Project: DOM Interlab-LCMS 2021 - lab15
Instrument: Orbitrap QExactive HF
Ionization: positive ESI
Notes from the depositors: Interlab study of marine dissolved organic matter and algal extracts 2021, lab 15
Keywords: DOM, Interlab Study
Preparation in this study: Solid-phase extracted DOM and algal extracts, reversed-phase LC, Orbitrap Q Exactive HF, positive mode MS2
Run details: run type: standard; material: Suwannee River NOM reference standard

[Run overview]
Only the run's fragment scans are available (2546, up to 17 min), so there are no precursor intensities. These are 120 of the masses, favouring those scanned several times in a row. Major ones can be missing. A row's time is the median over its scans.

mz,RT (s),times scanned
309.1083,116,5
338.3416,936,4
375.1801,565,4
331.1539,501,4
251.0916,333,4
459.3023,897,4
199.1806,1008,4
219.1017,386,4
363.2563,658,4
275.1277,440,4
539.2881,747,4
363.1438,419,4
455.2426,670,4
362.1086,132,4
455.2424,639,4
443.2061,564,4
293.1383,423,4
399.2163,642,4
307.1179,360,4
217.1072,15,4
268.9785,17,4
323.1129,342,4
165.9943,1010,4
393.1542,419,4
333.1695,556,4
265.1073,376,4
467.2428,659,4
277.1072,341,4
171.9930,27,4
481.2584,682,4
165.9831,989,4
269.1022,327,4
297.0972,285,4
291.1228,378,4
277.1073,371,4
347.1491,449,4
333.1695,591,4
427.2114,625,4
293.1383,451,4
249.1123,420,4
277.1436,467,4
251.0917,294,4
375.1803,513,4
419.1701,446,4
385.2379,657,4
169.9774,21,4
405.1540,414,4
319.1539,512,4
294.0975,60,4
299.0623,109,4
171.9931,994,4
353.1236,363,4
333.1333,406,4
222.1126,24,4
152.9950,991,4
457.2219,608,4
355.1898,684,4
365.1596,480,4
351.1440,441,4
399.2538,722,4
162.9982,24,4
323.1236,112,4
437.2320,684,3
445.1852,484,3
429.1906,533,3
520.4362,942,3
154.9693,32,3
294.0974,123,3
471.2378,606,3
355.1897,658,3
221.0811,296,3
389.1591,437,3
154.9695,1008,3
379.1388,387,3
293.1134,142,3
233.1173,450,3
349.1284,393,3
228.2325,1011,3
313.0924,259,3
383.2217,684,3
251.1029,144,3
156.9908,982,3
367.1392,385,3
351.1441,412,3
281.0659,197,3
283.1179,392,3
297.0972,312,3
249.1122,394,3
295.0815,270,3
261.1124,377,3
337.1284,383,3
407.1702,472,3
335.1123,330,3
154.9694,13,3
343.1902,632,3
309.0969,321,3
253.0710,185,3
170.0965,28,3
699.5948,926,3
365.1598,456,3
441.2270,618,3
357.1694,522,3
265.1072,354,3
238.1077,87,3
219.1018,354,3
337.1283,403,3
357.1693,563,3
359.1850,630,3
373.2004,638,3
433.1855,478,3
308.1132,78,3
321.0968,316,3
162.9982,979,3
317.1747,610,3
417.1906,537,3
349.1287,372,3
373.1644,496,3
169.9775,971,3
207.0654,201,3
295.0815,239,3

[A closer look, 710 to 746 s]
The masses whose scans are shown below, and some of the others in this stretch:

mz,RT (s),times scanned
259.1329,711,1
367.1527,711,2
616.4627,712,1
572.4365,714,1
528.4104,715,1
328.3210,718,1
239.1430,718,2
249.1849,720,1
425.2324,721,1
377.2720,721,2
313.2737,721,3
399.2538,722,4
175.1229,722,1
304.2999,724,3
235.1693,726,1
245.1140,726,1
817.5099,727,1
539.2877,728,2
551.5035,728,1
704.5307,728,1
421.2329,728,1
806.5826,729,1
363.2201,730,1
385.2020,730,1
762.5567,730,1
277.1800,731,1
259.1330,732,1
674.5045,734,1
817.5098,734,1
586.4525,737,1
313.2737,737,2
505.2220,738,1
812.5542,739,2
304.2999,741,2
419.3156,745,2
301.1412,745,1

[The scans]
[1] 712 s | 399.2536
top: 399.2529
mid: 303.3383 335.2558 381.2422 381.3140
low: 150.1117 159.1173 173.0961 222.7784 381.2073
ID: Fragments with one fitting formula: 159.1173 C12H15+. Formula: undetermined. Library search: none.

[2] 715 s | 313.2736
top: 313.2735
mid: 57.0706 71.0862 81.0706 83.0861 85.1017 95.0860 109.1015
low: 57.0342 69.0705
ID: Ion formula C19H37O3+; adduct and structure open.
Peak formulas, by exact mass: 313.2735: C19H37O3+ (precursor); 109.1015: C8H13+; 95.0860: C7H11+; 85.1017: C6H13+; 83.0861: C6H11+; 81.0706: C6H9+; 71.0862: C5H11+; 69.0705: C5H9+; 57.0706: C4H9+; 57.0342: C3H5O+

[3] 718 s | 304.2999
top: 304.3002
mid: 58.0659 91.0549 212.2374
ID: [M]+ of C21H38N: Benzododecinium, CCCCCCCCCCCC[N+](C)(C)Cc1ccccc1, or an isomer much like it.
Peak formulas, by exact mass: 304.3002: C21H38N+ (precursor); 212.2374: C14H30N+ loss of C7H8; 91.0549: C7H7+; 58.0659: C3H8N+

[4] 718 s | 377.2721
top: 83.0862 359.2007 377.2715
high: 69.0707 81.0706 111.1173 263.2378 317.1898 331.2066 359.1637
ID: Fragments with one fitting formula: 111.1173 C8H15+, 83.0862 C6H11+, 81.0706 C6H9+, 69.0707 C5H9+. Formula: undetermined. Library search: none.

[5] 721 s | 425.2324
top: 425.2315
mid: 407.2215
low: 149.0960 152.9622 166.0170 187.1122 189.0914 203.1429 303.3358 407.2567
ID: Best ion formula, uncertain: C26H33O5+.

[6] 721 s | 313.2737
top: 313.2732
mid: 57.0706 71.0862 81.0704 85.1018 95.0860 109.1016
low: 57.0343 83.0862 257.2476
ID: Ion formula C19H37O3+; adduct and structure open.
Peak formulas, by exact mass: 313.2732: C19H37O3+ (precursor); 109.1016: C8H13+; 95.0860: C7H11+; 85.1018: C6H13+; 83.0862: C6H11+; 81.0704: C6H9+; 71.0862: C5H11+; 57.0706: C4H9+; 57.0343: C3H5O+

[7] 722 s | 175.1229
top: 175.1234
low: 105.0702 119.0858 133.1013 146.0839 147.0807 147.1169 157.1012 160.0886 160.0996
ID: Likely formula C11H14N2 ([M+H]+, ion C11H15N2+).
Peak formulas, by exact mass: 175.1234: C11H15N2+ (precursor); 160.0996: C10H12N2+•; 146.0839: C9H10N2+•; 133.1013: C10H13+ loss of CH2N2; 119.0858: C9H11+ loss of C2H4N2; 105.0702: C8H9+ loss of C3H6N2
Structure candidates, most likely first: methyl-[2-(2-methylphenyl)ethyl]cyanamide, Cc1ccccc1CCN(C)C#N as [M+H]+ 0.05; tocainide, Cc1cccc(C)c1NC(=O)C(C)N as [M+H-H2O]+ 0.03; N'-[(2,6-dimethylphenyl)methyl]-N-methylmethanediimine, CN=C=NCc1c(C)cccc1C as [M+H]+ 0.03; not listed 0.89

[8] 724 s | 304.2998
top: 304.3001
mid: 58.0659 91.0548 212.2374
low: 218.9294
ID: [M]+ of C21H38N: Benzododecinium, CCCCCCCCCCCC[N+](C)(C)Cc1ccccc1, or an isomer much like it.
Peak formulas, by exact mass: 304.3001: C21H38N+ (precursor); 212.2374: C14H30N+ loss of C7H8; 91.0548: C7H7+; 58.0659: C3H8N+

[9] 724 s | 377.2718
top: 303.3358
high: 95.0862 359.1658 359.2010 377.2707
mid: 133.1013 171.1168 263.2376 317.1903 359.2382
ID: Fragments with one fitting formula: 133.1013 C10H13+, 95.0862 C7H11+. Formula: undetermined. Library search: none.

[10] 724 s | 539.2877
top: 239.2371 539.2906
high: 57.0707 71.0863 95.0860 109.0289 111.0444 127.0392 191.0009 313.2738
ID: Best ion formula, uncertain: C25H47O10S+.
Peak formulas, by exact mass: 539.2906: C25H47O10S+ (precursor); 239.2371: C16H31O+; 191.0009: C6H7O5S+; 127.0392: C6H7O3+; 111.0444: C6H7O2+; 109.0289: C6H5O2+; 95.0860: C7H11+; 71.0863: C5H11+; 57.0707: C4H9+

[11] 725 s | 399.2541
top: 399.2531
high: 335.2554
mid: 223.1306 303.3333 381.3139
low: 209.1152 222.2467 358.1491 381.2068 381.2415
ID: Formula: undetermined. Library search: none.

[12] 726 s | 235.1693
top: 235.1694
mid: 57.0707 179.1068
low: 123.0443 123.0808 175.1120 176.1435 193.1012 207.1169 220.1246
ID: Tentatively 3,5-Ditert-butyl-4-hydroxybenzaldehyde, CC(C)(C)c1cc(C=O)cc(C(C)(C)C)c1O (C15H22O2, [M+H]+).
Peak formulas, by exact mass: 235.1694: C15H23O2+ (precursor); 179.1068: C11H15O2+ loss of C4H8; 175.1120: C12H15O+ loss of C3H8O; 123.0808: C8H11O+ loss of C7H12O; 123.0443: C7H7O2+ loss of C8H16; 57.0707: C4H9+ loss of C11H14O2
Structure candidates for C15H22O2 [M+H]+, most likely first: 3,5-Ditert-butyl-4-hydroxybenzaldehyde, CC(C)(C)c1cc(C=O)cc(C(C)(C)C)c1O 0.55; 3,5-Di-tert-butylsalicylaldehyde, CC(C)(C)c1cc(C=O)c(O)c(C(C)(C)C)c1 0.06; not listed 0.39

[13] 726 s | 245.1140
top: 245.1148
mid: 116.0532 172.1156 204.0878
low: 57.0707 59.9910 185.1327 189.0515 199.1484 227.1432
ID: Mass differences fit C4H8 to 189.0515. Fragments with one fitting formula: 57.0707 C4H9+. Tentative formulas, best first: C11H21N2S2+ 0.09. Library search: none.

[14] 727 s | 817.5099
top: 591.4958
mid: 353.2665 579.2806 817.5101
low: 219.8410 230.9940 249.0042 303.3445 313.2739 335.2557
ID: A weak lead: SQDG 32:0, C41H78O12S, [M+Na]+.
Peak formulas, by exact mass: 817.5101: C41H78NaO12S+ (precursor); 353.2665: C19H38NaO4+

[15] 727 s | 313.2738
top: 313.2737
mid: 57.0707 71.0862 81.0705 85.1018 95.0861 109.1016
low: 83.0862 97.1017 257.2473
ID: Ion formula C19H37O3+; adduct and structure open.
Peak formulas, by exact mass: 313.2737: C19H37O3+ (precursor); 109.1016: C8H13+; 97.1017: C7H13+; 95.0861: C7H11+; 85.1018: C6H13+; 83.0862: C6H11+; 81.0705: C6H9+; 71.0862: C5H11+; 57.0707: C4H9+

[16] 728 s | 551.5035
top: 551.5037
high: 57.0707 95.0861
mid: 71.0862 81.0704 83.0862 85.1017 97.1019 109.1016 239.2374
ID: Ion formula C35H67O4+; adduct and structure open. Likely class: Glycerolipids.
Peak formulas, by exact mass: 551.5037: C35H67O4+ (precursor); 239.2374: C16H31O+; 109.1016: C8H13+; 97.1019: C7H13+; 95.0861: C7H11+; 85.1017: C6H13+; 83.0862: C6H11+; 81.0704: C6H9+; 71.0862: C5H11+; 57.0707: C4H9+

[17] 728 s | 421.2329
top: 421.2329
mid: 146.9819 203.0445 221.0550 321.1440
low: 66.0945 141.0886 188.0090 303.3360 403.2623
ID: Likely formula C18H39O7P ([M+Na]+, ion C18H39NaO7P+).
Peak formulas, by exact mass: 421.2329: C18H39NaO7P+ (precursor); 321.1440: C12H27NaO6P+ loss of C6H12O; 221.0550: C6H15NaO5P+; 203.0445: C6H13NaO4P+; 146.9819: C2H5NaO4P+; 141.0886: C6H14NaO2+
Structure candidates for C18H39O7P [M+Na]+, most likely first: Tri(butoxyethyl)phosphate, CCCCOCCOP(=O)(OCCOCCCC)OCCOCCCC 0.17; not listed 0.83

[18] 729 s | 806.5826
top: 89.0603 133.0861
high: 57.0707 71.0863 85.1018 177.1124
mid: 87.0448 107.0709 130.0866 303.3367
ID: [M+NH4]+ of C39H80O15; a weak lead is CCCCCCCCCCCOCCOCCOCCOCCOCCOCCOCCOCCOCCOCCOCCOCCOCCOCCO or something close to it. Likely class: Organooxygen compounds.
Peak formulas, by exact mass: 177.1124: C8H17O4+; 133.0861: C6H13O3+; 107.0709: C4H11O3+; 89.0603: C4H9O2+; 87.0448: C4H7O2+; 85.1018: C6H13+; 71.0863: C5H11+; 57.0707: C4H9+
Structure candidates for C39H80O15 [M+NH4]+, most likely first: CCCCCCCCCCCOCCOCCOCCOCCOCCOCCOCCOCCOCCOCCOCCOCCOCCOCCO 0.38; not listed 0.62

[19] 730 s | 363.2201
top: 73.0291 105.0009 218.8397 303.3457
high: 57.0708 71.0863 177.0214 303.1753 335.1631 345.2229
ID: Best ion formula, uncertain: C18H35O5S+. This ion alone may not settle the call.

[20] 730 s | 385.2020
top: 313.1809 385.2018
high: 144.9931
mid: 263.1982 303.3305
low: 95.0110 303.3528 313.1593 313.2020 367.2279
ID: Best ion formula, uncertain: C18H34NaO5S+.
Peak formulas, by exact mass: 385.2018: C18H34NaO5S+ (precursor); 313.1809: C15H30NaO3S+ loss of C3H4O2; 144.9931: C3H6NaO3S+
Structure candidates for C18H34O5S [M+Na]+, most likely first: CCCCCCCCCCCCOC(=O)CCS(=O)CCC(=O)O (in silico) 0.13; not listed 0.87

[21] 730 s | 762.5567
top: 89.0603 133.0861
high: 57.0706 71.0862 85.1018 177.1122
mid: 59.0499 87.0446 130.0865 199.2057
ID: Likely formula C37H76O14 ([M+NH4]+, ion C37H80NO14+).
Peak formulas, by exact mass: 199.2057: C13H27O+; 177.1122: C8H17O4+; 133.0861: C6H13O3+; 89.0603: C4H9O2+; 87.0446: C4H7O2+; 85.1018: C6H13+; 71.0862: C5H11+; 59.0499: C3H7O+; 57.0706: C4H9+
Structure candidates for C37H76O14 [M+NH4]+, most likely first: CCCCCCCCCCCOCCOCCOCCOCCOCCOCCOCCOCCOCCOCCOCCOCCOCCO 0.46; not listed 0.54

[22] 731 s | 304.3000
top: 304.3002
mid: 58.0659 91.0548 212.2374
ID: [M]+ of C21H38N: Benzododecinium, CCCCCCCCCCCC[N+](C)(C)Cc1ccccc1, or an isomer much like it. Likely class: Benzene and substituted derivatives.
Peak formulas, by exact mass: 304.3002: C21H38N+ (precursor); 212.2374: C14H30N+ loss of C7H8; 91.0548: C7H7+; 58.0659: C3H8N+

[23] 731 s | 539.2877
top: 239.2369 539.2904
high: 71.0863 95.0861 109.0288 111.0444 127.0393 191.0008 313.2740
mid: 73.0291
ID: Fragments with one fitting formula: 127.0393 C6H7O3+, 111.0444 C6H7O2+, 109.0288 C6H5O2+, 95.0861 C7H11+, 73.0291 C3H5O2+, 71.0863 C5H11+. Formula: undetermined. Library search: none.

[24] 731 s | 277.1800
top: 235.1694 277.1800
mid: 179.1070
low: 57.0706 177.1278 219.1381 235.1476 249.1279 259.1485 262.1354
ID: Likely formula C17H24O3 ([M+H]+, ion C17H25O3+).
Peak formulas, by exact mass: 277.1800: C17H25O3+ (precursor); 235.1694: C15H23O2+ loss of C2H2O; 179.1070: C11H15O2+ loss of C6H10O; 57.0706: C4H9+
Structure candidates for C17H24O3 [M+H]+, most likely first: (3,6-ditert-butyl-2-formylphenyl) acetate, CC(=O)Oc1c(C(C)(C)C)ccc(C(C)(C)C)c1C=O 0.09; (2,6-ditert-butyl-4-formylphenyl) acetate, CC(=O)Oc1c(C(C)(C)C)cc(C=O)cc1C(C)(C)C 0.04; CC(=O)OC=C1C=C(C(C)(C)C)C(=O)C(C(C)(C)C)=C1 0.03; not listed 0.84

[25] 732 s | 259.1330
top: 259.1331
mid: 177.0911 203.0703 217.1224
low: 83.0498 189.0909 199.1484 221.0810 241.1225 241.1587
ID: Ion formula C16H19O3+; adduct and structure open.
Peak formulas, by exact mass: 259.1331: C16H19O3+ (precursor); 241.1225: C16H17O2+ loss of H2O; 217.1224: C14H17O2+ loss of C2H2O; 203.0703: C12H11O3+ loss of C4H8; 189.0909: C12H13O2+ loss of C4H6O; 177.0911: C11H13O2+ loss of C5H6O; 83.0498: C5H7O+ loss of C11H12O2

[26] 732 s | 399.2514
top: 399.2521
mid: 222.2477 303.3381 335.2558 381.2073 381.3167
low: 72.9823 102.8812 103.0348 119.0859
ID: Best ion formula, uncertain: C18H40O7P+. A better scan would help confirm this.

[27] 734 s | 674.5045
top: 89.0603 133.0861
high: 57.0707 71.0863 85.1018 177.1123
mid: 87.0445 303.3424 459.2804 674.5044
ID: [M+NH4]+ of C33H68O12; a weak lead is CCCCCCCCCCCOCCOCCOCCOCCOCCOCCOCCOCCOCCOCCOCCO or something close to it.
Peak formulas, by exact mass: 674.5044: C33H72NO12+ (precursor); 459.2804: C20H43O11+; 177.1123: C8H17O4+; 133.0861: C6H13O3+; 89.0603: C4H9O2+; 87.0445: C4H7O2+; 85.1018: C6H13+; 71.0863: C5H11+; 57.0707: C4H9+

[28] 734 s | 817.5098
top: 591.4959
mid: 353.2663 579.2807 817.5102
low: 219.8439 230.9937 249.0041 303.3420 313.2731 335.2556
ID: A weak lead: SQDG 32:0, C41H78O12S, [M+Na]+.

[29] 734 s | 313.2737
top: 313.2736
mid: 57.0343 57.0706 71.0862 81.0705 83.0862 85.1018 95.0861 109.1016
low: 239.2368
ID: Ion formula C19H37O3+; adduct and structure open.
Peak formulas, by exact mass: 313.2736: C19H37O3+ (precursor); 109.1016: C8H13+; 95.0861: C7H11+; 85.1018: C6H13+; 83.0862: C6H11+; 81.0705: C6H9+; 71.0862: C5H11+; 57.0706: C4H9+; 57.0343: C3H5O+

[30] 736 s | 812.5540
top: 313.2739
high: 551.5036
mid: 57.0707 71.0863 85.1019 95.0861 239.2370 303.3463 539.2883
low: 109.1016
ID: Level 3: SQDG 16:0_16:0 | C41H78O12S | [M+NH4]+. Branching and the place of the chain on the backbone are not determined.
Peak formulas, by exact mass: 551.5036: C35H67O4+; 313.2739: C19H37O3+; 95.0861: C7H11+; 85.1019: C6H13+; 71.0863: C5H11+; 57.0707: C4H9+

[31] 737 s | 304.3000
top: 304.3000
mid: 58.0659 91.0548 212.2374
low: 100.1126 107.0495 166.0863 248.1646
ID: Ion formula C21H38N+; adduct and structure open. Likely class: Benzene and substituted derivatives.
Peak formulas, by exact mass: 304.3000: C21H38N+ (precursor); 212.2374: C14H30N+ loss of C7H8; 91.0548: C7H7+; 58.0659: C3H8N+

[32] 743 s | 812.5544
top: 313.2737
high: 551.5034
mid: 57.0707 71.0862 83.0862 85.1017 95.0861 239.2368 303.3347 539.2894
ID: Lipid: SQDG 16:0_16:0 (C41H78O12S, [M+NH4]+).
Peak formulas, by exact mass: 539.2894: C25H47O10S+; 95.0861: C7H11+; 85.1017: C6H13+; 83.0862: C6H11+; 71.0862: C5H11+; 57.0707: C4H9+

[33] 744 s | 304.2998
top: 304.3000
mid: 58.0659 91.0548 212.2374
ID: [M]+ of C21H38N: Benzododecinium, CCCCCCCCCCCC[N+](C)(C)Cc1ccccc1, or an isomer much like it. Likely class: Benzene and substituted derivatives.
Peak formulas, by exact mass: 304.3000: C21H38N+ (precursor); 212.2374: C14H30N+ loss of C7H8; 91.0548: C7H7+; 58.0659: C3H8N+

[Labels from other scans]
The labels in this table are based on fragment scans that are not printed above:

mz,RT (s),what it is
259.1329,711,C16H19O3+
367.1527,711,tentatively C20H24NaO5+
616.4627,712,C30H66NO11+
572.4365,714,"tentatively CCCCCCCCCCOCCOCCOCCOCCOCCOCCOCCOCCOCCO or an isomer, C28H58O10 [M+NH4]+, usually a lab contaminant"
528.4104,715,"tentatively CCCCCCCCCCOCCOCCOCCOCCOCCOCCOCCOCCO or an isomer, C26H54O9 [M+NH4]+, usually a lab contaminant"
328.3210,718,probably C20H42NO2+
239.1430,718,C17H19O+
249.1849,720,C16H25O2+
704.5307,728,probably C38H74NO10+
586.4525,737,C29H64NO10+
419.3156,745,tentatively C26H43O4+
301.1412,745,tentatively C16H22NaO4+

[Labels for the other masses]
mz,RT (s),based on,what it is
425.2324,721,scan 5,tentatively C26H33O5+
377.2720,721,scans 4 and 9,unlabelled
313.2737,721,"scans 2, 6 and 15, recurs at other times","C19H37O3+ (perhaps background, or a peak's tail)"
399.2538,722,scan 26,tentatively C18H40O7P+
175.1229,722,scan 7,probably C11H14N2 [M+H]+
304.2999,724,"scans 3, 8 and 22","Benzododecinium or an isomer, C21H38N [M]+, usually a lab contaminant"
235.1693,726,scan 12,"tentatively 3,5-Ditert-butyl-4-hydroxybenzaldehyde, C15H22O2 [M+H]+, usually a lab contaminant"
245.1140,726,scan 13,unlabelled
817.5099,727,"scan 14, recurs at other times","tentatively SQDG 32:0, C41H78O12S [M+Na]+ (perhaps background, or a peak's tail)"
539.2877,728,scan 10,tentatively C25H47O10S+
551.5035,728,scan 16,C35H67O4+
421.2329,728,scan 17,probably C18H39O7P [M+Na]+
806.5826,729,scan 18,"tentatively CCCCCCCCCCCOCCOCCOCCOCCOCCOCCOCCOCCOCCOCCOCCOCCOCCOCCO or an isomer, C39H80O15 [M+NH4]+, usually a lab contaminant"
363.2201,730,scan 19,tentatively C18H35O5S+
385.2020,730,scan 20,tentatively C18H34NaO5S+
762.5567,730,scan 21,probably C37H76O14 [M+NH4]+
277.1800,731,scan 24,probably C17H24O3 [M+H]+
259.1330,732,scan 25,C16H19O3+
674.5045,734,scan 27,"tentatively CCCCCCCCCCCOCCOCCOCCOCCOCCOCCOCCOCCOCCOCCOCCO or an isomer, C33H68O12 [M+NH4]+, usually a lab contaminant"
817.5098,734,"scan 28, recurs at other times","tentatively SQDG 32:0, C41H78O12S [M+Na]+ (perhaps background, or a peak's tail)"
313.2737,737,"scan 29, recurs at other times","C19H37O3+ (perhaps background, or a peak's tail)"
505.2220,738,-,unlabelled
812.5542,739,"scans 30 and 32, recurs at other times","SQDG 16:0_16:0, C41H78O12S [M+NH4]+ (perhaps background, or a peak's tail)"
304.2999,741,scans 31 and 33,"Benzododecinium or an isomer, C21H38N [M]+, usually a lab contaminant"